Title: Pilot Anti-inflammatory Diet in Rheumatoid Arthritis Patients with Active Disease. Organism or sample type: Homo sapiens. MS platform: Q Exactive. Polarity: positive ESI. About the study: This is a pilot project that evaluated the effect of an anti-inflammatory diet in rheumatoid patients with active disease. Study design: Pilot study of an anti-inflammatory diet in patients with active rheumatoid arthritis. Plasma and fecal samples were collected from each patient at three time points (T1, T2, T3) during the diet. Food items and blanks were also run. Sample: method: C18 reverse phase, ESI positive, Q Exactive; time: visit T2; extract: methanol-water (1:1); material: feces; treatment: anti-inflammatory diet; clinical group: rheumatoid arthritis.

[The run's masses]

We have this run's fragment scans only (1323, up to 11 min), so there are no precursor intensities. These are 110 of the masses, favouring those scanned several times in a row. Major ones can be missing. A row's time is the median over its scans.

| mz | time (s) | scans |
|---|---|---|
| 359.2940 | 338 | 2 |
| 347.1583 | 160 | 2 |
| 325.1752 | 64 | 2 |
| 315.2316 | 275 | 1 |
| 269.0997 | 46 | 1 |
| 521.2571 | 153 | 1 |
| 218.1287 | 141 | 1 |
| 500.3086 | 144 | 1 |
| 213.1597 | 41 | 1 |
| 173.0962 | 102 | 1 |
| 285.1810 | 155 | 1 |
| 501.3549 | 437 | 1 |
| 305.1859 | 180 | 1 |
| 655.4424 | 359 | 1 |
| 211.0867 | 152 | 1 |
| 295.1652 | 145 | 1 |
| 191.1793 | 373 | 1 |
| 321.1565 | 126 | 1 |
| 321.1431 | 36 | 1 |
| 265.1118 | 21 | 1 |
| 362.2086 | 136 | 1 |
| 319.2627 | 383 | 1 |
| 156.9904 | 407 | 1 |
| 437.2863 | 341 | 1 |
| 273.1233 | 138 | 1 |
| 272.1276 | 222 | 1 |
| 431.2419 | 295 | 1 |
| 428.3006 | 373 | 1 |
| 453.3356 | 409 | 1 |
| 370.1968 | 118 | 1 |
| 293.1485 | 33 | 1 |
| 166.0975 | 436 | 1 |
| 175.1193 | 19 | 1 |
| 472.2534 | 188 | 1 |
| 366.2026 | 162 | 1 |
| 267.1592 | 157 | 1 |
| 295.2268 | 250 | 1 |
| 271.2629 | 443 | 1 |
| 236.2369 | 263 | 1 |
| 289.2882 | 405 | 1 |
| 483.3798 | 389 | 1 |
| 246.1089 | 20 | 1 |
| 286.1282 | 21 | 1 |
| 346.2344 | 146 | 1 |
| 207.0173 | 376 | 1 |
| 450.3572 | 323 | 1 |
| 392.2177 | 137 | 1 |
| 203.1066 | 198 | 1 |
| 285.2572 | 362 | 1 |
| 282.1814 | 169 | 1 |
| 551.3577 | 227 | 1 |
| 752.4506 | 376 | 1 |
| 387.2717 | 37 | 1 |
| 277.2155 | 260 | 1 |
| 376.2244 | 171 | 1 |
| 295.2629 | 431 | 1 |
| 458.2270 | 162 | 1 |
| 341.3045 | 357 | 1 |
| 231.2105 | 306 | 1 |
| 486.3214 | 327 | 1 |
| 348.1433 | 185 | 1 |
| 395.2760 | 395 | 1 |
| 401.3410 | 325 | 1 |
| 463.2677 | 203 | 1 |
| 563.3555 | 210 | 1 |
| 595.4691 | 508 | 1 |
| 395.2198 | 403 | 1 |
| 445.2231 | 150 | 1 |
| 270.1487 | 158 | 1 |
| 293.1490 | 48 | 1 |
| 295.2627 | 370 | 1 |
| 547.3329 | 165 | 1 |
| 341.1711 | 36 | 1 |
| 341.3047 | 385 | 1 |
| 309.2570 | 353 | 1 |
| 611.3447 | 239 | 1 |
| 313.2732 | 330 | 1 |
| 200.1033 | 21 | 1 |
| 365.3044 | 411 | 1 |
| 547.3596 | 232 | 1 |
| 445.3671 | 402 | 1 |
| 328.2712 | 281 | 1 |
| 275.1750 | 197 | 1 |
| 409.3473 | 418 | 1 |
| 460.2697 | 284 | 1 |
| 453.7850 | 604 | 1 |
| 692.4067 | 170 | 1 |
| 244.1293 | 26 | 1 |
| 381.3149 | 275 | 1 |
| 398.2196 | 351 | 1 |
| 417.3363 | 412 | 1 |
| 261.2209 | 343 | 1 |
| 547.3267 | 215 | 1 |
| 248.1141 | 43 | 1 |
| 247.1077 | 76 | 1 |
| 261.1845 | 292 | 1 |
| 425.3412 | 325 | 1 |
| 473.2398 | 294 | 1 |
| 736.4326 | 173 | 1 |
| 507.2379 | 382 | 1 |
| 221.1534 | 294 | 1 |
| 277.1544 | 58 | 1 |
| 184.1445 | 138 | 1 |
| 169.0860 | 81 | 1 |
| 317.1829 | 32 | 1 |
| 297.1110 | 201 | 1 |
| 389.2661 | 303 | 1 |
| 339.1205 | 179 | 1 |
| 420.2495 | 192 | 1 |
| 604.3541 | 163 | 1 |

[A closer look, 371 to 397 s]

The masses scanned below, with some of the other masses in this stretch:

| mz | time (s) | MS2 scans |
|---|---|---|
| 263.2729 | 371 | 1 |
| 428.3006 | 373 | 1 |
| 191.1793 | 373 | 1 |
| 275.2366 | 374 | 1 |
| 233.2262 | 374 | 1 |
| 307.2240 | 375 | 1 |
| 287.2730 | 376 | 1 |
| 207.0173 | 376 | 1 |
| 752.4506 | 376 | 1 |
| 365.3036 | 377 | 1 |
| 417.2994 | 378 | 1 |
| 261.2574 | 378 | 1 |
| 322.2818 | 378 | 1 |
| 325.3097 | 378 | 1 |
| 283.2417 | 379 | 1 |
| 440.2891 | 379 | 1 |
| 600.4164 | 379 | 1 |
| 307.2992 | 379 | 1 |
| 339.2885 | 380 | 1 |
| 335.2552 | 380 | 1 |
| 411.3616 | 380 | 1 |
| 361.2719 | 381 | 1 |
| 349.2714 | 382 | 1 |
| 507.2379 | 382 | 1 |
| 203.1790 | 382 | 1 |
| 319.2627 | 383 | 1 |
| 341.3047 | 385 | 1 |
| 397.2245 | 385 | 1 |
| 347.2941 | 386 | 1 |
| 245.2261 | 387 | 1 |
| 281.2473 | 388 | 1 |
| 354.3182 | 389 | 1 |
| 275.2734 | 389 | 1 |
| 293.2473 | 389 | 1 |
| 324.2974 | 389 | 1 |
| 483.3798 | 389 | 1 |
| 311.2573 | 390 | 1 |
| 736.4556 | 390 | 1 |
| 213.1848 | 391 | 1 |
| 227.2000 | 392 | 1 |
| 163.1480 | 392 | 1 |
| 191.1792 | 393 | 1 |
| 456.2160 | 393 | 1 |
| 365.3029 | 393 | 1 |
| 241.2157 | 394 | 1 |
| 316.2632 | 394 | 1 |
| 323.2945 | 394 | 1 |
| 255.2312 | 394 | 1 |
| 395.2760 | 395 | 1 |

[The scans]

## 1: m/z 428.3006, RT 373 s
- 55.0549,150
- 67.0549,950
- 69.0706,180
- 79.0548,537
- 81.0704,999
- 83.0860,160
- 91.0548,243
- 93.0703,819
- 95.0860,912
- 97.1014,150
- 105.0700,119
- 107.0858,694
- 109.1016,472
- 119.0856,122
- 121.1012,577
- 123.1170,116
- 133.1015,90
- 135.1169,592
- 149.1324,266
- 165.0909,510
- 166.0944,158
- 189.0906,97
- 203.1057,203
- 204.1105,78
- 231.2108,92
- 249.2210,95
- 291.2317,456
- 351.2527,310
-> Likely formula C23H38O6 ([M+NH4]+, ion C23H42NO6+). Confidence 0.98.
Assigned peaks:
- m/z 55.0549 C4H7+
- m/z 67.0549 C5H7+
- m/z 69.0706 C5H9+
- m/z 79.0548 C6H7+
- m/z 81.0704 C6H9+
- m/z 83.0860 C6H11+
- m/z 91.0548 C7H7+
- m/z 93.0703 C7H9+
- m/z 95.0860 C7H11+
- m/z 97.1014 C7H13+
- m/z 105.0700 C8H9+
- m/z 107.0858 C8H11+
- m/z 109.1016 C8H13+
- m/z 119.0856 C9H11+
- m/z 121.1012 C9H13+
- m/z 123.1170 C9H15+
- m/z 133.1015 C10H13+
- m/z 135.1169 C10H15+
- m/z 149.1324 C11H17+
- m/z 165.0909 C10H13O2+
- m/z 189.0906 C12H13O2+
- m/z 231.2108 C17H27+
- m/z 249.2210 C17H29O+
- m/z 291.2317 C19H31O2+
- m/z 351.2527 C21H35O4+

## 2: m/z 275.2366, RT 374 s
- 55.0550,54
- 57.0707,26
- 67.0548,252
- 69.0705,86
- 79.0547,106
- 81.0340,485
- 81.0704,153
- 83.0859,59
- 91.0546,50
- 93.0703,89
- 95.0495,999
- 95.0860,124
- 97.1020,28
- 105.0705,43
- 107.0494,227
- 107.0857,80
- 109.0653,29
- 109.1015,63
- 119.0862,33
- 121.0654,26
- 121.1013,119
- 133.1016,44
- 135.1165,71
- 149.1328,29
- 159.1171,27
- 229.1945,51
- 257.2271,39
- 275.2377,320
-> Composition C19H31O+; not identified further. Confidence 0.99.
Assigned peaks:
- m/z 55.0550 C4H7+
- m/z 67.0548 C5H7+
- m/z 69.0705 C5H9+
- m/z 79.0547 C6H7+
- m/z 81.0340 C5H5O+
- m/z 81.0704 C6H9+
- m/z 83.0859 C6H11+
- m/z 91.0546 C7H7+
- m/z 93.0703 C7H9+
- m/z 95.0495 C6H7O+
- m/z 95.0860 C7H11+
- m/z 105.0705 C8H9+
- m/z 107.0494 C7H7O+
- m/z 107.0857 C8H11+
- m/z 109.1015 C8H13+
- m/z 121.1013 C9H13+
- m/z 133.1016 C10H13+
- m/z 135.1165 C10H15+
- m/z 229.1945 C17H25+
- m/z 275.2377 precursor

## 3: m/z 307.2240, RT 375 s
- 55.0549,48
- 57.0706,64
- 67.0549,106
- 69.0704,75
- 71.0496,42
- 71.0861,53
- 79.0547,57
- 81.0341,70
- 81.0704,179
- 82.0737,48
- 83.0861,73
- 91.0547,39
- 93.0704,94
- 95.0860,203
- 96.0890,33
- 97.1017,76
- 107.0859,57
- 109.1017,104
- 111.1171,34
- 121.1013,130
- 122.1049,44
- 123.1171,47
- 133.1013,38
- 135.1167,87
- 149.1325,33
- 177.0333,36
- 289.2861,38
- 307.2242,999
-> Tentative composition C17H32NaO3+. This ion alone may not settle the call. Confidence 0.74.
Assigned peaks:
- m/z 55.0549 C4H7+
- m/z 57.0706 C4H9+
- m/z 67.0549 C5H7+
- m/z 69.0704 C5H9+
- m/z 71.0496 C4H7O+
- m/z 71.0861 C5H11+
- m/z 79.0547 C6H7+
- m/z 81.0341 C5H5O+
- m/z 81.0704 C6H9+
- m/z 83.0861 C6H11+
- m/z 91.0547 C7H7+
- m/z 93.0704 C7H9+
- m/z 95.0860 C7H11+
- m/z 97.1017 C7H13+
- m/z 107.0859 C8H11+
- m/z 109.1017 C8H13+
- m/z 111.1171 C8H15+
- m/z 121.1013 C9H13+
- m/z 123.1171 C9H15+
- m/z 133.1013 C10H13+
- m/z 135.1167 C10H15+
- m/z 149.1325 C11H17+
- m/z 307.2242 precursor

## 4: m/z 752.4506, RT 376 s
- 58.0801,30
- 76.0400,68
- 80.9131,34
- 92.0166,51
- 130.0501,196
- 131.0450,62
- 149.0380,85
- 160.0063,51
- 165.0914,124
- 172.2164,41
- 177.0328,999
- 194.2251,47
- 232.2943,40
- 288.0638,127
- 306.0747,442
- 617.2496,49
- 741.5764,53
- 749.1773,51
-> Fragments with one fitting formula: 130.0501 C5H8NO3+, 76.0400 C2H6NO2+. Formula: undetermined. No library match.

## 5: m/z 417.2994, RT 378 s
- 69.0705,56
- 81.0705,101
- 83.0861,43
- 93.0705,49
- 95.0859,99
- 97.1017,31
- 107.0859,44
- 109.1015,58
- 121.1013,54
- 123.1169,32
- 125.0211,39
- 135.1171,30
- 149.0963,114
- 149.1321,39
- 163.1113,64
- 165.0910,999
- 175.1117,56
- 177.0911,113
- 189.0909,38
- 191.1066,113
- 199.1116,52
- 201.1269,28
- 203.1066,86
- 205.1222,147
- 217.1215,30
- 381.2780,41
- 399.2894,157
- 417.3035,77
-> Composition C26H41O4+; not identified further. Confidence 1.00. Class: Prenol lipids.
Assigned peaks:
- m/z 69.0705 C5H9+
- m/z 81.0705 C6H9+
- m/z 83.0861 C6H11+
- m/z 93.0705 C7H9+
- m/z 95.0859 C7H11+
- m/z 107.0859 C8H11+
- m/z 109.1015 C8H13+
- m/z 121.1013 C9H13+
- m/z 149.0963 C10H13O+
- m/z 163.1113 C11H15O+
- m/z 165.0910 C10H13O2+
- m/z 175.1117 C12H15O+
- m/z 177.0911 C11H13O2+
- m/z 191.1066 C12H15O2+
- m/z 199.1116 C14H15O+
- m/z 203.1066 C13H15O2+
- m/z 205.1222 C13H17O2+
- m/z 381.2780 C26H37O2+
- m/z 399.2894 C26H39O3+
- m/z 417.3035 precursor

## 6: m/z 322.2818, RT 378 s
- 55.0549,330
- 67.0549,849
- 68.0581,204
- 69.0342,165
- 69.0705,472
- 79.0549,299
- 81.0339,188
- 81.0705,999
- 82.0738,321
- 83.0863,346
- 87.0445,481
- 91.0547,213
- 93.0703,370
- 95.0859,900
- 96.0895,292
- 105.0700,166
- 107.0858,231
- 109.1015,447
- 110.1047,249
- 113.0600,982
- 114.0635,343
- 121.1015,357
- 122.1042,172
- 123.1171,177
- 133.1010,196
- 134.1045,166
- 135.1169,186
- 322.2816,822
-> Tentative composition C21H37O2+. What was isolated is the M+1 isotope of that ion. Confidence 0.63.

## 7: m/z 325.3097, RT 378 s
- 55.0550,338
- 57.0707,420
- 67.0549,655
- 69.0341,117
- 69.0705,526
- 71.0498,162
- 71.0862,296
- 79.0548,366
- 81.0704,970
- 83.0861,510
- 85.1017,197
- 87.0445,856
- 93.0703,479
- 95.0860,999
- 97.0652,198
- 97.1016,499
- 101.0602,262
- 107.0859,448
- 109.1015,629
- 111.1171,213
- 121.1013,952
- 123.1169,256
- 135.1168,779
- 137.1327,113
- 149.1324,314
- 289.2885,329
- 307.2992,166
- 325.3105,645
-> A weak lead: FA 21:1, C21H40O2, [M+H]+. Confidence 0.68.
Assigned peaks:
- m/z 55.0550 C4H7+
- m/z 57.0707 C4H9+
- m/z 67.0549 C5H7+
- m/z 69.0341 C4H5O+
- m/z 69.0705 C5H9+
- m/z 71.0498 C4H7O+
- m/z 71.0862 C5H11+
- m/z 79.0548 C6H7+
- m/z 81.0704 C6H9+
- m/z 83.0861 C6H11+
- m/z 85.1017 C6H13+
- m/z 87.0445 C4H7O2+
- m/z 93.0703 C7H9+
- m/z 95.0860 C7H11+
- m/z 97.0652 C6H9O+
- m/z 97.1016 C7H13+
- m/z 101.0602 C5H9O2+
- m/z 107.0859 C8H11+
- m/z 109.1015 C8H13+
- m/z 111.1171 C8H15+
- m/z 121.1013 C9H13+
- m/z 123.1169 C9H15+
- m/z 135.1168 C10H15+
- m/z 137.1327 C10H17+
- m/z 149.1324 C11H17+
- m/z 289.2885 C21H37+
- m/z 307.2992 C21H39O+
- m/z 325.3105 precursor

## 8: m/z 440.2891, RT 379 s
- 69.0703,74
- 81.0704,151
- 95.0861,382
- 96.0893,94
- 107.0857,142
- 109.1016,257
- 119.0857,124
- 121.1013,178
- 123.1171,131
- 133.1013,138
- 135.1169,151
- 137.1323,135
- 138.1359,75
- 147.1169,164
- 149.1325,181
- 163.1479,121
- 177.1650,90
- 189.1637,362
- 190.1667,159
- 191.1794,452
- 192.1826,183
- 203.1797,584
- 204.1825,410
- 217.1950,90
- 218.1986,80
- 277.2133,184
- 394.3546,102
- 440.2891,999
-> Fragments with one fitting formula: 163.1479 C12H19+, 149.1325 C11H17+, 147.1169 C11H15+, 137.1323 C10H17+, 135.1169 C10H15+, 133.1013 C10H13+, 123.1171 C9H15+, 121.1013 C9H13+, 119.0857 C9H11+, 109.1016 C8H13+, 107.0857 C8H11+, 95.0861 C7H11+, 81.0704 C6H9+, 69.0703 C5H9+. Formula: undetermined. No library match.

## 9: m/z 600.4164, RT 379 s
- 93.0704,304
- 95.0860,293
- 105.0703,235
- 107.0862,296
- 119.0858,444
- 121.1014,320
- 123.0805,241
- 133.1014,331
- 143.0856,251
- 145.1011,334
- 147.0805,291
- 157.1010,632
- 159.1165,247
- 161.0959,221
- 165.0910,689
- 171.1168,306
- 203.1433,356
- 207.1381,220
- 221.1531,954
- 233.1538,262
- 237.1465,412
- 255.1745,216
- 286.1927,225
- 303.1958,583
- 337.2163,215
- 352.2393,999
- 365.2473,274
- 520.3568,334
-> Fragments with one fitting formula: 171.1168 C13H15+, 159.1165 C12H15+, 157.1010 C12H13+, 145.1011 C11H13+, 143.0856 C11H11+, 133.1014 C10H13+, 123.0805 C8H11O+, 121.1014 C9H13+, 119.0858 C9H11+, 107.0862 C8H11+, 105.0703 C8H9+, 95.0860 C7H11+, 93.0704 C7H9+. Tentative formulas, best first: C36H59NO4P+ 0.18. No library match.

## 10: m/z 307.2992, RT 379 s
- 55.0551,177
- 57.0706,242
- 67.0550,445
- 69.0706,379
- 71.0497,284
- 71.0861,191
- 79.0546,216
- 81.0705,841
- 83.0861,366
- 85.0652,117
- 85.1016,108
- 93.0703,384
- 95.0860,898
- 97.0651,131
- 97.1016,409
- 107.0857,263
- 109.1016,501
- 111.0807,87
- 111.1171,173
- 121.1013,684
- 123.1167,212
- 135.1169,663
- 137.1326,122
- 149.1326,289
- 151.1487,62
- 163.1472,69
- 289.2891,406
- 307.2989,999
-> Appears at about the same time as scan 7, and the two masses fit one molecule, C21H40O2, as [M+H]+ there and [M+H-H2O]+ here. That would make the ion C21H39O+.
Assigned peaks:
- m/z 55.0551 C4H7+
- m/z 57.0706 C4H9+
- m/z 67.0550 C5H7+
- m/z 69.0706 C5H9+
- m/z 71.0497 C4H7O+
- m/z 71.0861 C5H11+
- m/z 79.0546 C6H7+
- m/z 81.0705 C6H9+
- m/z 83.0861 C6H11+
- m/z 85.0652 C5H9O+
- m/z 85.1016 C6H13+
- m/z 93.0703 C7H9+
- m/z 95.0860 C7H11+
- m/z 97.0651 C6H9O+
- m/z 97.1016 C7H13+
- m/z 107.0857 C8H11+
- m/z 109.1016 C8H13+
- m/z 111.0807 C7H11O+
- m/z 111.1171 C8H15+
- m/z 121.1013 C9H13+
- m/z 123.1167 C9H15+
- m/z 135.1169 C10H15+
- m/z 137.1326 C10H17+
- m/z 149.1326 C11H17+
- m/z 151.1487 C11H19+
- m/z 289.2891 C21H37+
- m/z 307.2989 precursor

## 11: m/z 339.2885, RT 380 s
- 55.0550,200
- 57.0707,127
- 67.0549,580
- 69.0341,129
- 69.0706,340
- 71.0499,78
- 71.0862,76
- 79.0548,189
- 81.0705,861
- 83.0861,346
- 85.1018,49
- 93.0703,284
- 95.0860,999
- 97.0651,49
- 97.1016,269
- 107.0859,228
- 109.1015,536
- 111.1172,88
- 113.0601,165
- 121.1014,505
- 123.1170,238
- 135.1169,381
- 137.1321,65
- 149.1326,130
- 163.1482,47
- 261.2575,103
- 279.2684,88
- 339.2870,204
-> Likely formula C21H40O4 ([M+H-H2O]+, ion C21H39O3+). Confidence 0.96. Class: Glycerolipids.
Assigned peaks:
- m/z 55.0550 C4H7+
- m/z 57.0707 C4H9+
- m/z 67.0549 C5H7+
- m/z 69.0341 C4H5O+
- m/z 69.0706 C5H9+
- m/z 71.0499 C4H7O+
- m/z 71.0862 C5H11+
- m/z 79.0548 C6H7+
- m/z 81.0705 C6H9+
- m/z 83.0861 C6H11+
- m/z 85.1018 C6H13+
- m/z 93.0703 C7H9+
- m/z 95.0860 C7H11+
- m/z 97.0651 C6H9O+
- m/z 97.1016 C7H13+
- m/z 107.0859 C8H11+
- m/z 109.1015 C8H13+
- m/z 111.1172 C8H15+
- m/z 113.0601 C6H9O2+
- m/z 121.1014 C9H13+
- m/z 123.1170 C9H15+
- m/z 135.1169 C10H15+
- m/z 137.1321 C10H17+
- m/z 149.1326 C11H17+
- m/z 163.1482 C12H19+
- m/z 261.2575 C19H33+
- m/z 279.2684 C19H35O+
- m/z 339.2870 precursor

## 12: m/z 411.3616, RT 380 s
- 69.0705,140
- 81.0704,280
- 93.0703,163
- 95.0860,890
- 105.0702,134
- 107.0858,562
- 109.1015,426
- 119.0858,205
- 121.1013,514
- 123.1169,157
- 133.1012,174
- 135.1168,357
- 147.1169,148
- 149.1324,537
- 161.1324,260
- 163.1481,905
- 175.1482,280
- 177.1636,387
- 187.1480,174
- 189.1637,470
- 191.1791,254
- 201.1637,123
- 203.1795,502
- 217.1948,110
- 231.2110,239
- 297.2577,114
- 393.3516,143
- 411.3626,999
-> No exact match. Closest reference: Katonic acid methyl ester, COC(=O)C1(C)CCC2(C)CCC3(C)C(=CCC4C5(C)CCC(O)C(C)(C)C5CCC43C)C2C1 ([M+H-H2O]+ 453.3727), shifted by -42.0106 (-C2H2O). Ion formula C29H47O+. The formula is firmer than the structure.
Assigned peaks:
- m/z 69.0705 C5H9+
- m/z 81.0704 C6H9+
- m/z 93.0703 C7H9+
- m/z 95.0860 C7H11+
- m/z 105.0702 C8H9+
- m/z 107.0858 C8H11+
- m/z 109.1015 C8H13+
- m/z 119.0858 C9H11+
- m/z 121.1013 C9H13+
- m/z 123.1169 C9H15+
- m/z 133.1012 C10H13+
- m/z 135.1168 C10H15+
- m/z 147.1169 C11H15+
- m/z 149.1324 C11H17+
- m/z 161.1324 C12H17+
- m/z 163.1481 C12H19+
- m/z 175.1482 C13H19+
- m/z 177.1636 C13H21+
- m/z 187.1480 C14H19+
- m/z 189.1637 C14H21+
- m/z 191.1791 C14H23+
- m/z 201.1637 C15H21+
- m/z 203.1795 C15H23+
- m/z 217.1948 C16H25+
- m/z 231.2110 C17H27+
- m/z 393.3516 C29H45+
- m/z 411.3626 precursor

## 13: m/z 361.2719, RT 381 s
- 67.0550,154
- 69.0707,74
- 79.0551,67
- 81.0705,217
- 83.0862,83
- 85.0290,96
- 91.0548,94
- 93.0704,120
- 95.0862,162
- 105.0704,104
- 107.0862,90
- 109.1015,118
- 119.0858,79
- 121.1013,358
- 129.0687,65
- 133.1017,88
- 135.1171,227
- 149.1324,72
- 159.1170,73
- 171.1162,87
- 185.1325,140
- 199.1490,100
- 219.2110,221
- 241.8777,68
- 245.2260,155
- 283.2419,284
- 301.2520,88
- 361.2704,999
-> Precursor loses C2H4O2 to 301.2520. Fragments with one fitting formula: 159.1170 C12H15+, 149.1324 C11H17+, 135.1171 C10H15+, 133.1017 C10H13+, 121.1013 C9H13+, 119.0858 C9H11+, 109.1015 C8H13+, 107.0862 C8H11+, 105.0704 C8H9+, 95.0862 C7H11+, 93.0704 C7H9+, 91.0548 C7H7+, 85.0290 C4H5O2+, 83.0862 C6H11+, 81.0705 C6H9+, 67.0550 C5H7+. Possible markers: 91.0548 (benzyl or tropylium). Tentative formulas, best first: C23H37O3+ 0.49. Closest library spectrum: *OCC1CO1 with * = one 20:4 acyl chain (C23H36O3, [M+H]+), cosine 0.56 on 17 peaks; too weak to name it.

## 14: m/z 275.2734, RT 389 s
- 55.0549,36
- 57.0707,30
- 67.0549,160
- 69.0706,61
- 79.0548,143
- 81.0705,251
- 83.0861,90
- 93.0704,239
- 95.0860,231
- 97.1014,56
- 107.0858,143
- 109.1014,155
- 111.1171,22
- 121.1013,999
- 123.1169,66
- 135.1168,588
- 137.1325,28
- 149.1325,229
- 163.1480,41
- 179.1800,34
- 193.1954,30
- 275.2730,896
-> Composition C20H35+; not identified further. Confidence 1.00.
Assigned peaks:
- m/z 67.0549 C5H7+
- m/z 69.0706 C5H9+
- m/z 79.0548 C6H7+
- m/z 81.0705 C6H9+
- m/z 83.0861 C6H11+
- m/z 93.0704 C7H9+
- m/z 95.0860 C7H11+
- m/z 97.1014 C7H13+
- m/z 107.0858 C8H11+
- m/z 109.1014 C8H13+
- m/z 121.1013 C9H13+
- m/z 123.1169 C9H15+
- m/z 135.1168 C10H15+
- m/z 149.1325 C11H17+
- m/z 163.1480 C12H19+
- m/z 275.2730 precursor

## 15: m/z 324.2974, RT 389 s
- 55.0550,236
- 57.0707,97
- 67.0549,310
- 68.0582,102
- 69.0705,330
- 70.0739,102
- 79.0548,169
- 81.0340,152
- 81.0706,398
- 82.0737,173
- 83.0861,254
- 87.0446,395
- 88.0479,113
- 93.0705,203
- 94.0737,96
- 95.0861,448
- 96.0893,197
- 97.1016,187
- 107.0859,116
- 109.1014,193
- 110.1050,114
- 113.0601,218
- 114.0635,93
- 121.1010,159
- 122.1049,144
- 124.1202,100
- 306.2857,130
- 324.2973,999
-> Composition C21H39O2+; not identified further. What was isolated is the M+1 isotope of that ion. Confidence 0.93.

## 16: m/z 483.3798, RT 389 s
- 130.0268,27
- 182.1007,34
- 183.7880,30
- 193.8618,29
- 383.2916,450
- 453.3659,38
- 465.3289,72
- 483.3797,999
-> Tentative composition C30H52NaO3+. Confidence 0.62.
Assigned peaks:
- m/z 383.2916 C24H40NaO2+
- m/z 483.3797 precursor

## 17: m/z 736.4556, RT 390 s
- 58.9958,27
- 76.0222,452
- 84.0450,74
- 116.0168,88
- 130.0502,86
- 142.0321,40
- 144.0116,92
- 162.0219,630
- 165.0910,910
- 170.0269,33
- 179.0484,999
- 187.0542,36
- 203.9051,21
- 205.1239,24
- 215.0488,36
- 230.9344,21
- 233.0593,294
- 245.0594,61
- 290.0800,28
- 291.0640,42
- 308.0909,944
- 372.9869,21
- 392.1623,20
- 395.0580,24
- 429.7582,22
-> Composition C39H66N3O8S+; not identified further. Confidence 0.96.
Assigned peaks:
- m/z 76.0222 C2H6NS+
- m/z 84.0450 C4H6NO+
- m/z 116.0168 C4H6NOS+
- m/z 130.0502 C5H8NO3+
- m/z 142.0321 C6H8NOS+
- m/z 144.0116 C5H6NO2S+
- m/z 162.0219 C5H8NO3S+
- m/z 165.0910 C10H13O2+
- m/z 179.0484 C5H11N2O3S+

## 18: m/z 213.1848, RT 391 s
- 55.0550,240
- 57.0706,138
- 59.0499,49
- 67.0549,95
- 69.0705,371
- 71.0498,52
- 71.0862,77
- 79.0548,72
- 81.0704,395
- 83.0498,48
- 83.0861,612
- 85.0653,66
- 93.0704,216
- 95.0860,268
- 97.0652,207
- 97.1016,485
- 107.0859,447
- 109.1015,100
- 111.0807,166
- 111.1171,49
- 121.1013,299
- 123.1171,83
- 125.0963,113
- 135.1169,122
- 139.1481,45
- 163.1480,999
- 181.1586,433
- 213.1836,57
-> Level 3: related to the [M+H-H2O]+ ion of 12-Hydroxy lauric acid, O=C(O)CCCCCCCCCCCO, with +CH2 (+14.0157 Da). That gives C13H25O2+. Most simply one more CH2 (methylated form or homolog), position undetermined.
Assigned peaks:
- m/z 55.0550 C4H7+
- m/z 57.0706 C4H9+
- m/z 59.0499 C3H7O+
- m/z 67.0549 C5H7+
- m/z 69.0705 C5H9+
- m/z 71.0498 C4H7O+
- m/z 71.0862 C5H11+
- m/z 79.0548 C6H7+
- m/z 81.0704 C6H9+
- m/z 83.0498 C5H7O+
- m/z 83.0861 C6H11+
- m/z 85.0653 C5H9O+
- m/z 93.0704 C7H9+
- m/z 95.0860 C7H11+
- m/z 97.0652 C6H9O+
- m/z 97.1016 C7H13+
- m/z 107.0859 C8H11+
- m/z 109.1015 C8H13+
- m/z 111.0807 C7H11O+
- m/z 111.1171 C8H15+
- m/z 123.1171 C9H15+
- m/z 125.0963 C8H13O+
- m/z 135.1169 C10H15+
- m/z 139.1481 C10H19+
- m/z 163.1480 C12H19+
- m/z 181.1586 C12H21O+
- m/z 213.1836 precursor

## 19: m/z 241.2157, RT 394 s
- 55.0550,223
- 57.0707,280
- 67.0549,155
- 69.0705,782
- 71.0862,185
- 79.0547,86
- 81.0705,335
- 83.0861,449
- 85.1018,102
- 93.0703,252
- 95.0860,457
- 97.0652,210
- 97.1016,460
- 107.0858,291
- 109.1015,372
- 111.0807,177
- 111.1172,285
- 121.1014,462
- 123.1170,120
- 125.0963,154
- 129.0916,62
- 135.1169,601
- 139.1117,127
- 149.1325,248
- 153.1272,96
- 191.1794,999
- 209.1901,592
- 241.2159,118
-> Likely formula C15H28O2 ([M+H]+, ion C15H29O2+). Confidence 0.77. Class: Fatty Acyls.
Assigned peaks:
- m/z 55.0550 C4H7+
- m/z 57.0707 C4H9+
- m/z 67.0549 C5H7+
- m/z 69.0705 C5H9+
- m/z 71.0862 C5H11+
- m/z 79.0547 C6H7+
- m/z 81.0705 C6H9+
- m/z 83.0861 C6H11+
- m/z 85.1018 C6H13+
- m/z 93.0703 C7H9+
- m/z 95.0860 C7H11+
- m/z 97.0652 C6H9O+
- m/z 97.1016 C7H13+
- m/z 107.0858 C8H11+
- m/z 109.1015 C8H13+
- m/z 111.0807 C7H11O+
- m/z 111.1172 C8H15+
- m/z 121.1014 C9H13+
- m/z 123.1170 C9H15+
- m/z 125.0963 C8H13O+
- m/z 129.0916 C7H13O2+
- m/z 139.1117 C9H15O+
- m/z 153.1272 C10H17O+
- m/z 191.1794 C14H23+
- m/z 209.1901 C14H25O+
- m/z 241.2159 precursor

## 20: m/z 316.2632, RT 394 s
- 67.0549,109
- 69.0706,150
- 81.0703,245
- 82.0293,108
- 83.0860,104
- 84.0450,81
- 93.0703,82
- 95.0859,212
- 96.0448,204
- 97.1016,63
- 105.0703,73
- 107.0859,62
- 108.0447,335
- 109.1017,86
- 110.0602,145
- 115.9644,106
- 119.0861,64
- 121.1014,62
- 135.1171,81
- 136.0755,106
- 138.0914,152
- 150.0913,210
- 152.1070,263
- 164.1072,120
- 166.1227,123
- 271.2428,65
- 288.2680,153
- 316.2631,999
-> Tentative composition C21H34NO+. Confidence 0.70.
Assigned peaks:
- m/z 67.0549 C5H7+
- m/z 69.0706 C5H9+
- m/z 81.0703 C6H9+
- m/z 82.0293 C4H4NO+
- m/z 83.0860 C6H11+
- m/z 84.0450 C4H6NO+
- m/z 93.0703 C7H9+
- m/z 95.0859 C7H11+
- m/z 96.0448 C5H6NO+
- m/z 97.1016 C7H13+
- m/z 105.0703 C8H9+
- m/z 107.0859 C8H11+
- m/z 108.0447 C6H6NO+
- m/z 109.1017 C8H13+
- m/z 110.0602 C6H8NO+
- m/z 119.0861 C9H11+
- m/z 121.1014 C9H13+
- m/z 135.1171 C10H15+
- m/z 136.0755 C8H10NO+
- m/z 138.0914 C8H12NO+
- m/z 150.0913 C9H12NO+
- m/z 152.1070 C9H14NO+
- m/z 164.1072 C10H14NO+
- m/z 166.1227 C10H16NO+
- m/z 271.2428 C20H31+
- m/z 288.2680 C20H34N+
- m/z 316.2631 precursor

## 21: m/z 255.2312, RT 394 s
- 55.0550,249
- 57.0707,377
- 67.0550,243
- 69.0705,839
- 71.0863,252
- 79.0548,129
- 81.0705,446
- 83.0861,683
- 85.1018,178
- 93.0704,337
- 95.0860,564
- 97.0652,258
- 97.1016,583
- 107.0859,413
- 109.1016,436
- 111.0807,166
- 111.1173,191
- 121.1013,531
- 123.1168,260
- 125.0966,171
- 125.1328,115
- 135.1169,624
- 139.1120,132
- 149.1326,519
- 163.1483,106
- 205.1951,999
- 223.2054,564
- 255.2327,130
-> Likely formula C16H30O2 ([M+H]+, ion C16H31O2+). Confidence 0.70. Class: Fatty Acyls.
Chance of each structure for C16H32O3 [M+H-H2O]+:
- methyl 10-hydroxypentadecanoate, CCCCCC(O)CCCCCCCCC(=O)OC, p=0.06
- methyl 8-hydroxypentadecanoate, CCCCCCCC(O)CCCCCCC(=O)OC, p=0.05
- methyl 7-hydroxypentadecanoate, CCCCCCCCC(O)CCCCCC(=O)OC, p=0.05
- methyl 9-hydroxypentadecanoate, CCCCCCC(O)CCCCCCCC(=O)OC, p=0.05
- not listed, p=0.79
Assigned peaks:
- m/z 55.0550 C4H7+
- m/z 57.0707 C4H9+
- m/z 67.0550 C5H7+
- m/z 69.0705 C5H9+
- m/z 71.0863 C5H11+
- m/z 79.0548 C6H7+
- m/z 81.0705 C6H9+
- m/z 83.0861 C6H11+
- m/z 85.1018 C6H13+
- m/z 93.0704 C7H9+
- m/z 95.0860 C7H11+
- m/z 97.0652 C6H9O+
- m/z 97.1016 C7H13+
- m/z 107.0859 C8H11+
- m/z 109.1016 C8H13+
- m/z 111.0807 C7H11O+
- m/z 111.1173 C8H15+
- m/z 121.1013 C9H13+
- m/z 123.1168 C9H15+
- m/z 125.0966 C8H13O+
- m/z 125.1328 C9H17+
- m/z 135.1169 C10H15+
- m/z 139.1120 C9H15O+
- m/z 205.1951 C15H25+
- m/z 223.2054 C15H27O+
- m/z 255.2327 precursor

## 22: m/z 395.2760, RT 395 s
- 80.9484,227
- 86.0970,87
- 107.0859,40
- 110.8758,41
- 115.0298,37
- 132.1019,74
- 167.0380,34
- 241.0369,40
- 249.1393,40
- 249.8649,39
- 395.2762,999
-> Fragments with one fitting formula: 107.0859 C8H11+, 86.0970 C5H12N+. Possible markers: 86.0970 (leucine or isoleucine immonium). Formula: undetermined. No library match.

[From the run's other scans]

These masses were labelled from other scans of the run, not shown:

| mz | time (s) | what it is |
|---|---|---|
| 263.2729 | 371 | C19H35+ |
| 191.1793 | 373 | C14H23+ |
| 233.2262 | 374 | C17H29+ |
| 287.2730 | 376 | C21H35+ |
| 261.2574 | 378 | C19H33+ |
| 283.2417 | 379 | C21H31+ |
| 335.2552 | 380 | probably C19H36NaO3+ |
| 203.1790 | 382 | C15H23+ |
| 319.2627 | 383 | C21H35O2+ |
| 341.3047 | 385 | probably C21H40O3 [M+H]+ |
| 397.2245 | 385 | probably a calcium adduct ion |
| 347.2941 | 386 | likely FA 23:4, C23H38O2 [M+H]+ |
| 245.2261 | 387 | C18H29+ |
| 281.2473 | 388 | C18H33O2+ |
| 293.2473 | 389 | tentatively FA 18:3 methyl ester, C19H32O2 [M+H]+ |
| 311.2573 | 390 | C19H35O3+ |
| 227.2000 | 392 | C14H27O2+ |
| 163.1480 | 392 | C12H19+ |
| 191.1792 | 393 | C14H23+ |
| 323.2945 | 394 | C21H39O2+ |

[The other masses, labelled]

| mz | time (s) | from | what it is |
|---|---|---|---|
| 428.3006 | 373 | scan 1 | probably C23H38O6 [M+NH4]+ |
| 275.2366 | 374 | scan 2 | C19H31O+ |
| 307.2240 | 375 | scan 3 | tentatively C17H32NaO3+ |
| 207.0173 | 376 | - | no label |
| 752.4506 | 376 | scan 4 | no label |
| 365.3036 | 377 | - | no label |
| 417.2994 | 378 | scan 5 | C26H41O4+ |
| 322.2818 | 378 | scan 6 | perhaps an isotope peak of C21H37O2+ |
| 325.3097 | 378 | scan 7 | tentatively FA 21:1, C21H40O2 [M+H]+ |
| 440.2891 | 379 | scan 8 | no label |
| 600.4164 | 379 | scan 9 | no label |
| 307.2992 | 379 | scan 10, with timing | probably [M+H-H2O]+ of the molecule that gives 325.3097 (tentatively FA 21:1) |
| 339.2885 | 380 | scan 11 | probably C21H40O4 [M+H-H2O]+ |
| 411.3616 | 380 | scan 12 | C29H47O+ |
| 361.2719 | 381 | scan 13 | no label |
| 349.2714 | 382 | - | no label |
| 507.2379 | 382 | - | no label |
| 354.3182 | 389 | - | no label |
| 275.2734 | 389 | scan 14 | C20H35+ |
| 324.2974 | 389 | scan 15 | perhaps an isotope peak of C21H39O2+ |
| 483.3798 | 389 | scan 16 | tentatively C30H52NaO3+ |
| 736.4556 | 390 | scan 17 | C39H66N3O8S+ |
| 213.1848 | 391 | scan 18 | C13H25O2+ |
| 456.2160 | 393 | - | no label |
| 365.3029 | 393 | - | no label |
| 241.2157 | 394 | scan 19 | probably C15H28O2 [M+H]+ |
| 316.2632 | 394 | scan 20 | tentatively C21H34NO+ |
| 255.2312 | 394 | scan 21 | probably C16H30O2 [M+H]+ |
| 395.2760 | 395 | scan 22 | no label |

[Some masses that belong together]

- At 378 s, 2 masses probably come from one molecule, tentatively FA 21:1 (C21H40O2): 325.3097 [M+H]+ and 307.2992 [M+H-H2O]+.